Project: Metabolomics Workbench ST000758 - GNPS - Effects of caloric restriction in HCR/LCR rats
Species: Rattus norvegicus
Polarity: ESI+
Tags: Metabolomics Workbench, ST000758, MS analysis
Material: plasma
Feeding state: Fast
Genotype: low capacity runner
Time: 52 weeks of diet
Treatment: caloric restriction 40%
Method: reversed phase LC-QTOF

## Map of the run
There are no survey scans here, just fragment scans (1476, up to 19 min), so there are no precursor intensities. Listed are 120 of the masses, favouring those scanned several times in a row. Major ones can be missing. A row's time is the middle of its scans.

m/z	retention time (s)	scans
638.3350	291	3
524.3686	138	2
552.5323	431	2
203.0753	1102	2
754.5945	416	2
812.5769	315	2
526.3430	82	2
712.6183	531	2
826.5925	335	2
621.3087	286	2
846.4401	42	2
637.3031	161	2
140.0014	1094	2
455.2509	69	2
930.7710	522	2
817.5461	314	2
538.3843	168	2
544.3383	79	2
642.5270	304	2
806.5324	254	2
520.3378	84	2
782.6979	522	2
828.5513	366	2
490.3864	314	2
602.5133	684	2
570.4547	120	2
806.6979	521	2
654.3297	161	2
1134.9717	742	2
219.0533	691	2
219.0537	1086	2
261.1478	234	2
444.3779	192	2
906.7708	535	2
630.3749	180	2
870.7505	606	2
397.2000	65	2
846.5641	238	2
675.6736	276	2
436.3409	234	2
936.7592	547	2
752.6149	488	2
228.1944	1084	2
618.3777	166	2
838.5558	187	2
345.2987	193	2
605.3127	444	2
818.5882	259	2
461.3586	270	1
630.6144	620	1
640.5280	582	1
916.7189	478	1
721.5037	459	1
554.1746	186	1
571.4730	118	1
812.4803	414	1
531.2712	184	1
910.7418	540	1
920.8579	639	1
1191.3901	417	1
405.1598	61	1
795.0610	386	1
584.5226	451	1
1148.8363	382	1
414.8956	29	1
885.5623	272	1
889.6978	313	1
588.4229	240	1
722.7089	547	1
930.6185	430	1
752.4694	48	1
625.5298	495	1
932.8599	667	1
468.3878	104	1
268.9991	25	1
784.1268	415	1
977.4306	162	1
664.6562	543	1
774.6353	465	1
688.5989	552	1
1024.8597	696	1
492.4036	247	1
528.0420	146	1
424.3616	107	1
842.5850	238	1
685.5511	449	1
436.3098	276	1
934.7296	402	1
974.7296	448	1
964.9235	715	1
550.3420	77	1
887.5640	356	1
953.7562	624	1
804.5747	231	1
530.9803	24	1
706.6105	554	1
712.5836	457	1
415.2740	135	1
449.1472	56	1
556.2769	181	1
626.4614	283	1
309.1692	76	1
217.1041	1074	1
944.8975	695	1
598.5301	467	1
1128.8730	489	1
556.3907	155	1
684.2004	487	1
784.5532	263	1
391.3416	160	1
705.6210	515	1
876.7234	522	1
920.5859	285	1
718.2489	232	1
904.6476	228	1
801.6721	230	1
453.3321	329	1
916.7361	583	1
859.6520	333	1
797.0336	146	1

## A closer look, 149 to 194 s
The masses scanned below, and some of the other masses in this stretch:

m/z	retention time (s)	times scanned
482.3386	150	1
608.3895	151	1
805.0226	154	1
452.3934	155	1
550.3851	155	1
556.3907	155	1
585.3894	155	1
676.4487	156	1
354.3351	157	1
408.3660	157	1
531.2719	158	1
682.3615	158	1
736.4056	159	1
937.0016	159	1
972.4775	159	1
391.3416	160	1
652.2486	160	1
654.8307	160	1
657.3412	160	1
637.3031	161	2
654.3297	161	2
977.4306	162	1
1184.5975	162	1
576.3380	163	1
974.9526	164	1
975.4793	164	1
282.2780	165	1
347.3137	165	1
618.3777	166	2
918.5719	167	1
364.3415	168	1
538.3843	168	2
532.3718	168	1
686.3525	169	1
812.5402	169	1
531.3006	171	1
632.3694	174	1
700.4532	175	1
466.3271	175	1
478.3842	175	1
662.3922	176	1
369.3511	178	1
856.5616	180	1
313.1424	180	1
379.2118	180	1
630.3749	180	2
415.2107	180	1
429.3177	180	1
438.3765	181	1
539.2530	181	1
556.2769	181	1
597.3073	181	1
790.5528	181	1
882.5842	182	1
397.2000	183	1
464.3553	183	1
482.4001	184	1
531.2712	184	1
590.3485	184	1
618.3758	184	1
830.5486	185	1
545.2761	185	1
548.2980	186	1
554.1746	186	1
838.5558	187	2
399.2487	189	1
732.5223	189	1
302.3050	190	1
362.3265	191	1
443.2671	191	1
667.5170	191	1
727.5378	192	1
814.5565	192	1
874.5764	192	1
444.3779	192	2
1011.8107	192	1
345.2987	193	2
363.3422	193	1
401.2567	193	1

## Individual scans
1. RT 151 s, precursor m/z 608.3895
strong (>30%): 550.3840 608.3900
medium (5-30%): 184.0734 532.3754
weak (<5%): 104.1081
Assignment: Tentatively the lipid PC 22:1;O (C30H58NO9P, [M+H]+). (p = 0.60).
Fragment ions:
184.0734 C5H15NO4P+
532.3754 C28H55NO6P+ (C2H4O3 lost)
550.3840 C28H57NO7P+ (C2H2O2 lost)
608.3900 precursor

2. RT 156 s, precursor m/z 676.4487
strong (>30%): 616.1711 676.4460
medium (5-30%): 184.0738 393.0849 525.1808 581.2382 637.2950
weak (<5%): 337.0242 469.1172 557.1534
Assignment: Tentative composition C35H67NO9P+. This scan alone may not settle the call.

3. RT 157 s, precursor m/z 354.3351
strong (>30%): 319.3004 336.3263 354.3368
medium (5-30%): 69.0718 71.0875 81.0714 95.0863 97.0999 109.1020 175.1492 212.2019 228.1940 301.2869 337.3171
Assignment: Ion formula C22H44NO2+; adduct and structure open. (p = 1.00).
Fragment ions:
95.0863 C7H11+
97.0999 C7H13+
109.1020 C8H13+
175.1492 C13H19+
212.2019 C13H26NO+
228.1940 C13H26NO2+
301.2869 C22H37+ (2 H2O + NH3 lost)
319.3004 C22H39O+ (H2O + NH3 lost)
336.3263 C22H42NO+ (H2O lost)
354.3368 precursor

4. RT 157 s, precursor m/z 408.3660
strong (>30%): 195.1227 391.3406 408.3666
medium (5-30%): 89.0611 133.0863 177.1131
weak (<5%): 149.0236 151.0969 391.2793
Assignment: Tentatively 2-[2-[2-(2-tetradecoxyethoxy)ethoxy]ethoxy]ethanol, CCCCCCCCCCCCCCOCCOCCOCCOCCO or a related isomer (C22H46O5, [M+NH4]+). (p = 0.51). Likely class: Organooxygen compounds.
Fragment ions:
195.1227 C8H19O5+
391.3406 C22H47O5+ (NH3 lost)
408.3666 precursor

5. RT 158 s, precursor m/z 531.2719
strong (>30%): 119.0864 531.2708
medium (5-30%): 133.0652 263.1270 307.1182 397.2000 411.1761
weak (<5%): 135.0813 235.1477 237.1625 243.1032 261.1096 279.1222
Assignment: Tentative composition C33H39O6+. This ion alone may not settle the call. (p = 0.71).
Fragment ions:
119.0864 C9H11+
133.0652 C9H9O+
235.1477 C18H19+
263.1270 C15H19O4+
307.1182 C16H19O6+
397.2000 C24H29O5+
531.2708 precursor

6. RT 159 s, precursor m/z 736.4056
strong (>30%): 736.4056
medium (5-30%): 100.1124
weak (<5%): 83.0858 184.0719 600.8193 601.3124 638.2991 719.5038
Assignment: Low-mass fragments fit 100.1124 C6H14N+, 83.0858 C6H11+.

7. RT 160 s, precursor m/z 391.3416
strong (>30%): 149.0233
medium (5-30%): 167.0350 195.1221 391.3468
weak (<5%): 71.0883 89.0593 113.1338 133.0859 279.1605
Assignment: Appears at about the same time as scan 4, and the two masses fit one molecule, C22H46O5, as [M+NH4]+ there and [M+H]+ here. That would make the ion C22H47O5+.

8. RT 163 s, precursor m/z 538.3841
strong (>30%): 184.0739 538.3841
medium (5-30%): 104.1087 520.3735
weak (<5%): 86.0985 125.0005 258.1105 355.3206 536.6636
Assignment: LPC 19:0, C27H56NO7P, [M+H]+ (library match). Class: lysophosphatidylcholine.
Fragment ions:
125.0005 C2H6O4P+
184.0739 C5H15NO4P+
355.3206 C22H43O3+
520.3735 C27H55NO6P+ (H2O lost)
538.3841 precursor

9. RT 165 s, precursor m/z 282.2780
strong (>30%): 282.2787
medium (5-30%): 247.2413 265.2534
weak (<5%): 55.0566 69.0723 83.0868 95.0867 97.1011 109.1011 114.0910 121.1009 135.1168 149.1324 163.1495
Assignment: Tentatively the lipid FA 18:1 amide (C18H35NO, [M+H]+). (p = 0.56).
Fragment ions:
95.0867 C7H11+
97.1011 C7H13+
109.1011 C8H13+
114.0910 C6H12NO+
121.1009 C9H13+
135.1168 C10H15+
149.1324 C11H17+
247.2413 C18H31+ (H2O + NH3 lost)
265.2534 C18H33O+ (NH3 lost)
282.2787 precursor

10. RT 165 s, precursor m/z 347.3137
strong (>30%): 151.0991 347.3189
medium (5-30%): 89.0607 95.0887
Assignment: Tentative composition C20H43O4+.

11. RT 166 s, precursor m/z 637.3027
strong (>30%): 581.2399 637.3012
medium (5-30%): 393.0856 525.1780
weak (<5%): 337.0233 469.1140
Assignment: Tentative composition C33H51O8P2+. This ion alone may not settle the call. (p = 0.76).
Fragment ions:
393.0856 C15H23O8P2+
469.1140 C21H27O8P2+
525.1780 C25H35O8P2+
581.2399 C29H43O8P2+ (C4H8 lost)
637.3012 precursor

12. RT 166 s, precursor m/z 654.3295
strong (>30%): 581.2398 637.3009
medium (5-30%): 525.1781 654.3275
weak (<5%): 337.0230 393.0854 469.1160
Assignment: [M+NH4]+ of C33H50O8P2; best candidate, uncertain: CC(C)(C)c1ccc(OP2(=O)OCC3(CO2)COP(=O)(Oc2ccc(C(C)(C)C)cc2C(C)(C)C)OC3)c(C(C)(C)C)c1. (p = 0.63).
Candidates for C33H50O8P2 [M+NH4]+, with the chance of each:
CC(C)(C)c1ccc(OP2(=O)OCC3(CO2)COP(=O)(Oc2ccc(C(C)(C)C)cc2C(C)(C)C)OC3)c(C(C)(C)C)c1 (0.63)
none of these (0.37)
Fragment ions:
525.1781 C25H35O8P2+
581.2398 C29H43O8P2+ (C4H11N lost)
637.3009 C33H51O8P2+ (NH3 lost)
654.3275 precursor

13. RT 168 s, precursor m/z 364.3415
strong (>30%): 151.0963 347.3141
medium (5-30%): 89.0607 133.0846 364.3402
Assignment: Likely 2-[2-(2-tetradecoxyethoxy)ethoxy]ethanol, CCCCCCCCCCCCCCOCCOCCOCCO or a close isomer (C20H42O4, [M+NH4]+). (p = 0.72). Likely class: Organooxygen compounds.
Fragment ions:
151.0963 C6H15O4+
347.3141 C20H43O4+ (NH3 lost)
364.3402 precursor

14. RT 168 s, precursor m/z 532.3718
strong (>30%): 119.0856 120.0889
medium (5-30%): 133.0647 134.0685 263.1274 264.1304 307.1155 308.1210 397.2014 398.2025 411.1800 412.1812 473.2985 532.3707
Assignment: Losses from the precursor: C3H9N to 473.2985. Low-mass fragments fit 119.0856 C9H11+.

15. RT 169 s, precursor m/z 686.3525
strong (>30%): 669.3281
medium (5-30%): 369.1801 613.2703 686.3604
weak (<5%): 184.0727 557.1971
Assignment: Losses from the precursor: NH3 to 669.3281. Candidate ion formulas, none certain: C43H48N3O5+ 0.12; C39H52F3NO4P+ 0.09; C40H49FN3O6+ 0.09.

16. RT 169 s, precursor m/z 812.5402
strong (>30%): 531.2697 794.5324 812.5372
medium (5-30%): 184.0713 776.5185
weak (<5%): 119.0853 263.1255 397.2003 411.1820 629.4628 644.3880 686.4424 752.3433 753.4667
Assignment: Tentatively the lipid PC 36:5;O2 (C44H78NO10P, [M+H]+). This scan alone may not settle the call. (p = 0.67).
Fragment ions:
119.0853 C9H11+
531.2697 C26H44O9P+
644.3880 C33H59NO9P+
686.4424 C36H65NO9P+
753.4667 C41H70O10P+ (C3H9N lost)
776.5185 C44H75NO8P+ (2 H2O lost)
794.5324 C44H77NO9P+ (H2O lost)
812.5372 precursor

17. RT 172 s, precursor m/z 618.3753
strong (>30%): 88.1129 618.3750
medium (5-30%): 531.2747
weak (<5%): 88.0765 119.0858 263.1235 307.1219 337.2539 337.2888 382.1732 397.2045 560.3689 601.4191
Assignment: Low-mass fragments fit 119.0858 C9H11+, 88.1129 C5H14N+.

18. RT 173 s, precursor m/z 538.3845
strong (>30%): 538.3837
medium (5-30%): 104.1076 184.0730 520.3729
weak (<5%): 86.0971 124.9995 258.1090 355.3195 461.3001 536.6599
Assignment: lysophosphatidylcholine; LPC 19:0; C27H56NO7P; [M+H]+. Branching and the place of the chain on the backbone are not determined.
Fragment ions:
104.1076 C5H14NO+
124.9995 C2H6O4P+
184.0730 C5H15NO4P+
355.3195 C22H43O3+
520.3729 C27H55NO6P+ (H2O lost)
538.3837 precursor

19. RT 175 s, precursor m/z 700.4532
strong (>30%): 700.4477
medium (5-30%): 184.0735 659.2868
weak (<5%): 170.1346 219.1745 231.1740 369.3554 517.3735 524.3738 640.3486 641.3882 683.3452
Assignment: Tentative composition C35H68NNaO9P+. This ion alone may not settle the call. (p = 0.58).
Fragment ions:
219.1745 C15H23O+
231.1740 C16H23O+
700.4477 precursor

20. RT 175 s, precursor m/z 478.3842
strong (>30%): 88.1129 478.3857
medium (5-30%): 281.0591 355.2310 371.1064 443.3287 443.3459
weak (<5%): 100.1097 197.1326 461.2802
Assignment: Tentative composition C29H52NO4+. This scan alone may not settle the call. (p = 0.89).
Fragment ions:
88.1129 C5H14N+
478.3857 precursor

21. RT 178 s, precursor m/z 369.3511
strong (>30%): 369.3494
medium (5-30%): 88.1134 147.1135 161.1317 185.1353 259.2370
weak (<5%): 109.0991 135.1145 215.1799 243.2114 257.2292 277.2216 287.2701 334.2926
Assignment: Ion formula C27H45+; adduct and structure open.

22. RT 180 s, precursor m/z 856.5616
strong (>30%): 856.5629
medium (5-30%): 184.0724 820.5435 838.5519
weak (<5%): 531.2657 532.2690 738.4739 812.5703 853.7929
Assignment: Losses from the precursor: H2O to 838.5519, 2 H2O to 820.5435.

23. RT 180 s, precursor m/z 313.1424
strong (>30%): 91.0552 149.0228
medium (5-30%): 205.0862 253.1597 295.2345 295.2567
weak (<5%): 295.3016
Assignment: Likely Benzyl butyl phthalate, CCCCOC(=O)c1ccccc1C(=O)OCc1ccccc1 or a close isomer (C19H20O4, [M+H]+). (p = 0.80). Likely class: Benzene and substituted derivatives.
Candidates for C19H20O4 [M+H]+, with the chance of each:
Benzyl butyl phthalate, CCCCOC(=O)c1ccccc1C(=O)OCc1ccccc1 (0.44)
none of these (0.56)
Fragment ions:
91.0552 C7H7+
149.0228 C8H5O3+
205.0862 C12H13O3+

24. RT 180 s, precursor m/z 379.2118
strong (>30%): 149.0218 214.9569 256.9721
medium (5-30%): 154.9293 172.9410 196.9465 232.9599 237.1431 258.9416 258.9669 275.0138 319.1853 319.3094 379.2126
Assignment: Tentative composition C21H31O6+. This scan alone may not settle the call. Some main peaks are unassigned, so the spectrum may be mixed.

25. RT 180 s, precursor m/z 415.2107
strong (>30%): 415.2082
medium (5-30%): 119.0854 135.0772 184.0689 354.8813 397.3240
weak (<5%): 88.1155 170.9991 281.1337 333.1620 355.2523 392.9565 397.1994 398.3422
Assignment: Tentative composition C22H32NaO6+. This scan alone may not settle the call.

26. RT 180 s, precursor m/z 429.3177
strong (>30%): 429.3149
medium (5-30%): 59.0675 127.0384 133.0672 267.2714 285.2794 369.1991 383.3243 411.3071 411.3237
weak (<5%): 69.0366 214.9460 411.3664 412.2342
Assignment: Losses from the precursor: H2O to 411.3071.

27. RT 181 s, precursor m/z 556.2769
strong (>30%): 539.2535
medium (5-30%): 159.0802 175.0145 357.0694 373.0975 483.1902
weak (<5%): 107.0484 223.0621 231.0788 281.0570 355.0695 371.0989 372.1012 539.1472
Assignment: Losses from the precursor: NH3 to 539.2535. Candidate ion formulas, none certain: C31H37F3N3O3+ 0.13.

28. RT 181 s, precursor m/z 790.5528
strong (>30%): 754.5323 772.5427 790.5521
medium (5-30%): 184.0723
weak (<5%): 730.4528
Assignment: Losses from the precursor: H2O to 772.5427, 2 H2O to 754.5323.

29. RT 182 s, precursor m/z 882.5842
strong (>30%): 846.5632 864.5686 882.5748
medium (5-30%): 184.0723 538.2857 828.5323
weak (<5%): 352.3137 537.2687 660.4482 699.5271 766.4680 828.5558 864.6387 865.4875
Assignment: Losses from the precursor: 2 H2O to 846.5632, 3 H2O to 828.5558.

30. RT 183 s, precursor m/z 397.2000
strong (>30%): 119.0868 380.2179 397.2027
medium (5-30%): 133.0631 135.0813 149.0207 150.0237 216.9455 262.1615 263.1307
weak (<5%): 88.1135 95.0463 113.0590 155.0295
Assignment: Tentative composition C24H29O5+. The call may need more than this one scan.

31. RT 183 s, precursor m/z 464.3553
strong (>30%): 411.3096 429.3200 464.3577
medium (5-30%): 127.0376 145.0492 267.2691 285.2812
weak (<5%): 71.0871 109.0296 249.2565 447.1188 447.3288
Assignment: Ion C24H50NO7+, likely [M+NH4]+ of C24H46O7; structure open. (p = 0.99).
Candidates for C24H46O7 [M+NH4]+, with the chance of each:
CCCCCCCCCCCCCCCCCC(=O)OCC1OC(O)C(O)C(O)C1O (0.21)
CCCCCCCCCCCCCCCCCC(=O)OC1C(O)OC(CO)C(O)C1O (0.05)
CCCCCCCCCCCCCCCCCC(=O)OC1C(O)C(O)OC(CO)C1O (0.04)
CCCCCCCCCCCCCCCCCC(=O)OC1C(O)C(O)C(O)C(O)C1O (0.04)
CCCCCCCCCCCCCCCCCC(=O)OCC(O)C(O)C(O)C(O)C=O (0.03)
none of these (0.63)
Fragment ions:
145.0492 C6H9O4+
249.2565 C18H33+
267.2691 C18H35O+
411.3096 C24H43O5+ (2 H2O + NH3 lost)
429.3200 C24H45O6+ (H2O + NH3 lost)
464.3577 precursor

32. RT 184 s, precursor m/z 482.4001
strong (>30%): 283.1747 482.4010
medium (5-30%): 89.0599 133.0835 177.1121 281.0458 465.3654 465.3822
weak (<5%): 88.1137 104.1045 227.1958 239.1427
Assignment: Ion C25H56NO7+, likely [M+NH4]+ of C25H52O7; structure open. (p = 0.93). Likely class: Organooxygen compounds.
Candidates for C25H52O7 [M+NH4]+, with the chance of each:
CCCCCCCCCCCCCOCCOCCOCCOCCOCCOCCO (0.22)
CCCCCCCCCCCC(C)OCCOCCOCCOCCOCCOCCO (in silico) (0.10)
none of these (0.68)
Fragment ions:
283.1747 C12H27O7+
482.4010 precursor

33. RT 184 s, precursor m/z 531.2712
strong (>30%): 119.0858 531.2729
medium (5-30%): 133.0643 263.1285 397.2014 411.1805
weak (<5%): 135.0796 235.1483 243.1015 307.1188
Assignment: Tentative composition C33H39O6+. This ion alone may not settle the call. (p = 0.87).
Fragment ions:
119.0858 C9H11+
133.0643 C9H9O+
235.1483 C18H19+
263.1285 C15H19O4+
307.1188 C16H19O6+
397.2014 C24H29O5+
411.1805 C24H27O6+
531.2729 precursor

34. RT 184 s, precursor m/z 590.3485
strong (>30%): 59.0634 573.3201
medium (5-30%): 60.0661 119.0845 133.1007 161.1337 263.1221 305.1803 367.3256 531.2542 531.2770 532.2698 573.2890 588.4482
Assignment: Losses from the precursor: C3H9N to 531.2770. Low-mass fragments fit 161.1337 C12H17+, 133.1007 C10H13+.

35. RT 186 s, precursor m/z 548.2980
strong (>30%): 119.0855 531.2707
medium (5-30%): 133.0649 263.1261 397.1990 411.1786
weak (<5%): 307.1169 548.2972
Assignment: Ion C33H42NO6+, likely [M+NH4]+ of C33H38O6; structure open. (p = 0.90).
Fragment ions:
119.0855 C9H11+
133.0649 C9H9O+
263.1261 C15H19O4+
397.1990 C24H29O5+
411.1786 C24H27O6+
531.2707 C33H39O6+ (NH3 lost)
548.2972 precursor

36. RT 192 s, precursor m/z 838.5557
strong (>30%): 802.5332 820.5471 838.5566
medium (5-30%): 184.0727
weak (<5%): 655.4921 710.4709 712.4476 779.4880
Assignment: Tentatively the lipid PC 38:6;O2 (C46H80NO10P, [M+H]+). (p = 0.51).
Fragment ions:
184.0727 C5H15NO4P+
802.5332 C46H77NO8P+ (2 H2O lost)
820.5471 C46H79NO9P+ (H2O lost)
838.5566 precursor

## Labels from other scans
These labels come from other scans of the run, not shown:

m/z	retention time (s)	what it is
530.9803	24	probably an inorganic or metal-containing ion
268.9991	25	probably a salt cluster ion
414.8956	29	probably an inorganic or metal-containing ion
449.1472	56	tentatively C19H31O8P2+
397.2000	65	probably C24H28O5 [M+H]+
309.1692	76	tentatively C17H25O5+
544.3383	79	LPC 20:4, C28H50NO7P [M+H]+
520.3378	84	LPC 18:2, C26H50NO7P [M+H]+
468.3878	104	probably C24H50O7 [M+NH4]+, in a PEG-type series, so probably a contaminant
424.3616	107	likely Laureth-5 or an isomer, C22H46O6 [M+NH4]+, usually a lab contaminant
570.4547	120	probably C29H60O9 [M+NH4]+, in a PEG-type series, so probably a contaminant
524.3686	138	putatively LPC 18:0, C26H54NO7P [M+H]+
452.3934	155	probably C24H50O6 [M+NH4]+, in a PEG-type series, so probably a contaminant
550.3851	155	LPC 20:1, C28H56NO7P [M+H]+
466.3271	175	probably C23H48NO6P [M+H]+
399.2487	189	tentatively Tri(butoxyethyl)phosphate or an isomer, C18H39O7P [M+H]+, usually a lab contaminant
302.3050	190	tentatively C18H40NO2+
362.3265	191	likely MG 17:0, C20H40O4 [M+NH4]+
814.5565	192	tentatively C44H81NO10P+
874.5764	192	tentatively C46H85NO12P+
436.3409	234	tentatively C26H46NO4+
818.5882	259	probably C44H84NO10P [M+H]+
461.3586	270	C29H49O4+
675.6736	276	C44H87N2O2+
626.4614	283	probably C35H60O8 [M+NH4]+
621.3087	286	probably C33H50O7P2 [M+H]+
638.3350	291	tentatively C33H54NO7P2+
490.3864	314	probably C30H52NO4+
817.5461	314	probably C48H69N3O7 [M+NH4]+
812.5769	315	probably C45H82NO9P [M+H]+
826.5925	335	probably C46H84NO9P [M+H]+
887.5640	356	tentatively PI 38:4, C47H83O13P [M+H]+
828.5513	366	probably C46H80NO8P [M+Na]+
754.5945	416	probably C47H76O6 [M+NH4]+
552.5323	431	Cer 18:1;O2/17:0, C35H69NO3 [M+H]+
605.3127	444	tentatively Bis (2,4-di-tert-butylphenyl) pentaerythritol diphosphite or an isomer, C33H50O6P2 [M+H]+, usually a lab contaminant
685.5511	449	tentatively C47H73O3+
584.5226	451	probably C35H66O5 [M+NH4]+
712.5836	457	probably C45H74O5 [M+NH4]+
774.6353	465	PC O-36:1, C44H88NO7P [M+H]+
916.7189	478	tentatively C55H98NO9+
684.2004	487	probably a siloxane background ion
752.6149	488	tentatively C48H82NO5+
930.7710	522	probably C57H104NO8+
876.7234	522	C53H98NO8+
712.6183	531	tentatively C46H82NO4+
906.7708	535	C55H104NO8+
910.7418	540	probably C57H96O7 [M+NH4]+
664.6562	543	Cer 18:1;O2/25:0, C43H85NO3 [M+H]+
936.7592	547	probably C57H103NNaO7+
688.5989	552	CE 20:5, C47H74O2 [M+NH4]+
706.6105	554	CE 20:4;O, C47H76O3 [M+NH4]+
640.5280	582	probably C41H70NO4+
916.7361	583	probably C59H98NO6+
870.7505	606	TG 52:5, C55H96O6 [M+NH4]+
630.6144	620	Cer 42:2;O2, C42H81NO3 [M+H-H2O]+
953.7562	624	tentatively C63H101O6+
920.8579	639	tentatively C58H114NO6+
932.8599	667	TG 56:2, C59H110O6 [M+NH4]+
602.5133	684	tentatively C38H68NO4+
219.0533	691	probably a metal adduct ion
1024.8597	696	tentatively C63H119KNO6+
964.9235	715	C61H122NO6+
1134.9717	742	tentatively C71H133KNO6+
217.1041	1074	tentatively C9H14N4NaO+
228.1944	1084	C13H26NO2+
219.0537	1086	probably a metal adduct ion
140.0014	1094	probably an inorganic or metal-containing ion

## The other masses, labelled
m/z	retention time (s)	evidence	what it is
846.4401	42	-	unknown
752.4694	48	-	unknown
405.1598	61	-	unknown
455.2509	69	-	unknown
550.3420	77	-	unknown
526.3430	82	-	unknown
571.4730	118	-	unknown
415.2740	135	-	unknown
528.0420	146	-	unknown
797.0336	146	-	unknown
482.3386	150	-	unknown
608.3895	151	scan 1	tentatively PC 22:1;O, C30H58NO9P [M+H]+
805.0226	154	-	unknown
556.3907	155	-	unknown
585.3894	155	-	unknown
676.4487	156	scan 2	tentatively C35H67NO9P+
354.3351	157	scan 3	C22H44NO2+
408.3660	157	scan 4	tentatively 2-[2-[2-(2-tetradecoxyethoxy)ethoxy]ethoxy]ethanol or an isomer, C22H46O5 [M+NH4]+, usually a lab contaminant
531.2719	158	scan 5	tentatively C33H39O6+
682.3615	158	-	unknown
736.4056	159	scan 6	unknown
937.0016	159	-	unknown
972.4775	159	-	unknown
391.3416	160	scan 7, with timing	probably [M+H]+ of the molecule that gives 408.3660 (C22H46O5), usually a lab contaminant
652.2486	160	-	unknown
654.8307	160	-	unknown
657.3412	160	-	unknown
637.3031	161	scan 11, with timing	probably [M+H]+ of the molecule that gives 654.3297 (C33H50O8P2), usually a lab contaminant
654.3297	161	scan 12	tentatively CC(C)(C)c1ccc(OP2(=O)OCC3(CO2)COP(=O)(Oc2ccc(C(C)(C)C)cc2C(C)(C)C)OC3)c(C(C)(C)C)c1, C33H50O8P2 [M+NH4]+, usually a lab contaminant
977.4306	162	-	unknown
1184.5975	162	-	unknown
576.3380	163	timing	probably [M+K]+ of the molecule that gives 538.3843 (putatively LPC 19:0)
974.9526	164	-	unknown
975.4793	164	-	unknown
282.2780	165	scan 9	tentatively FA 18:1 amide, C18H35NO [M+H]+, usually a lab contaminant
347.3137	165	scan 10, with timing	probably [M+H]+ of the molecule that gives 364.3415 (likely 2-[2-(2-tetradecoxyethoxy)ethoxy]ethanol or an isomer), usually a lab contaminant
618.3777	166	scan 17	unknown
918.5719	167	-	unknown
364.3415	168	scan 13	likely 2-[2-(2-tetradecoxyethoxy)ethoxy]ethanol or an isomer, C20H42O4 [M+NH4]+, usually a lab contaminant
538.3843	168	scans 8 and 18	putatively LPC 19:0, C27H56NO7P [M+H]+
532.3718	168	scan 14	unknown
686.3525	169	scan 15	unknown
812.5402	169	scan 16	tentatively PC 36:5;O2, C44H78NO10P [M+H]+
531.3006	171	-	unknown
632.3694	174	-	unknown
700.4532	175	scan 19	tentatively C35H68NNaO9P+
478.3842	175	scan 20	tentatively C29H52NO4+
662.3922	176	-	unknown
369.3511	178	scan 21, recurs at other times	probably C27H45+ (perhaps background, or a peak's tail)
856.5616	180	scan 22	unknown
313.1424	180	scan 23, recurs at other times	likely Benzyl butyl phthalate or an isomer, C19H20O4 [M+H]+, usually a lab contaminant (perhaps background, or a peak's tail)
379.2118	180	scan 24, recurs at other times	tentatively C21H31O6+ (the spectrum may be mixed) (perhaps background, or a peak's tail)
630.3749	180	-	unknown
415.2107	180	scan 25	tentatively C22H32NaO6+
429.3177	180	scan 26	unknown
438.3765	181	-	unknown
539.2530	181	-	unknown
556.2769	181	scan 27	unknown
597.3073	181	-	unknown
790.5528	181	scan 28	unknown
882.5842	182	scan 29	unknown
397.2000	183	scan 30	tentatively C24H29O5+
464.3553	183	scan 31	probably C24H46O7 [M+NH4]+
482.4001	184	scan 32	probably C25H52O7 [M+NH4]+
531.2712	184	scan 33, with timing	probably [M+H]+ of the molecule that gives 548.2980 (C33H38O6)
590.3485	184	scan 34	unknown
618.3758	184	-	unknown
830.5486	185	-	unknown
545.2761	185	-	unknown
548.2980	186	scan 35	probably C33H38O6 [M+NH4]+
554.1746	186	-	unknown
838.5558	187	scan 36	tentatively PC 38:6;O2, C46H80NO10P [M+H]+
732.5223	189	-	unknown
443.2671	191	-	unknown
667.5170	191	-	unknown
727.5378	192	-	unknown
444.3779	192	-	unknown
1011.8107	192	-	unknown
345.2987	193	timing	probably [M+H]+ of the molecule that gives 362.3265 (likely MG 17:0)
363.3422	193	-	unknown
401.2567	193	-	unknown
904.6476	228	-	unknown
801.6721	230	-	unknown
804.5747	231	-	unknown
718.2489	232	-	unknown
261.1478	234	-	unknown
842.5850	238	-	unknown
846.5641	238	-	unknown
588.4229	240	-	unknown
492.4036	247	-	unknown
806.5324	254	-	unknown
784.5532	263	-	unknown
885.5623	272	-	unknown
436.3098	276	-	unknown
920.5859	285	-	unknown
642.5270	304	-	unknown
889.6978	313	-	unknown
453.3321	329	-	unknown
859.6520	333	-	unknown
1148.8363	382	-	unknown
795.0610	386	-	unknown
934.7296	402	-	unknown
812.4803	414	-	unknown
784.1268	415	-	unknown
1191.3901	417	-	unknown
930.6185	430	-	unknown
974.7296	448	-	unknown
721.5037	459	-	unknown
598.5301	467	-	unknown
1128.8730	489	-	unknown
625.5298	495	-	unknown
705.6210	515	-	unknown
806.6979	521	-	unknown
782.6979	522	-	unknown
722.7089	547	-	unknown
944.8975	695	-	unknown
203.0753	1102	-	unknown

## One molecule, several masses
- At 157 s, 2 masses probably come from one molecule, tentatively 2-[2-[2-(2-tetradecoxyethoxy)ethoxy]ethoxy]ethanol or an isomer (C22H46O5), usually a lab contaminant: 408.3660 [M+NH4]+ and 391.3416 [M+H]+.
- At 161 s, 2 masses probably come from one molecule, tentatively CC(C)(C)c1ccc(OP2(=O)OCC3(CO2)COP(=O)(Oc2ccc(C(C)(C)C)cc2C(C)(C)C)OC3)c(C(C)(C)C)c1 (C33H50O8P2), usually a lab contaminant: 654.3297 [M+NH4]+ and 637.3031 [M+H]+.
- At 168 s, 2 masses probably come from one molecule, likely 2-[2-(2-tetradecoxyethoxy)ethoxy]ethanol or an isomer (C20H42O4), usually a lab contaminant: 364.3415 [M+NH4]+ and 347.3137 [M+H]+.
- At 168 s, 2 masses probably come from one molecule, putatively LPC 19:0 (C27H56NO7P): 538.3843 [M+H]+ and 576.3380 [M+K]+.
- At 186 s, 2 masses probably come from one molecule, C33H38O6: 548.2980 [M+NH4]+ and 531.2712 [M+H]+.
- At 191 s, 2 masses probably come from one molecule, likely MG 17:0 (C20H40O4): 362.3265 [M+NH4]+ and 345.2987 [M+H]+.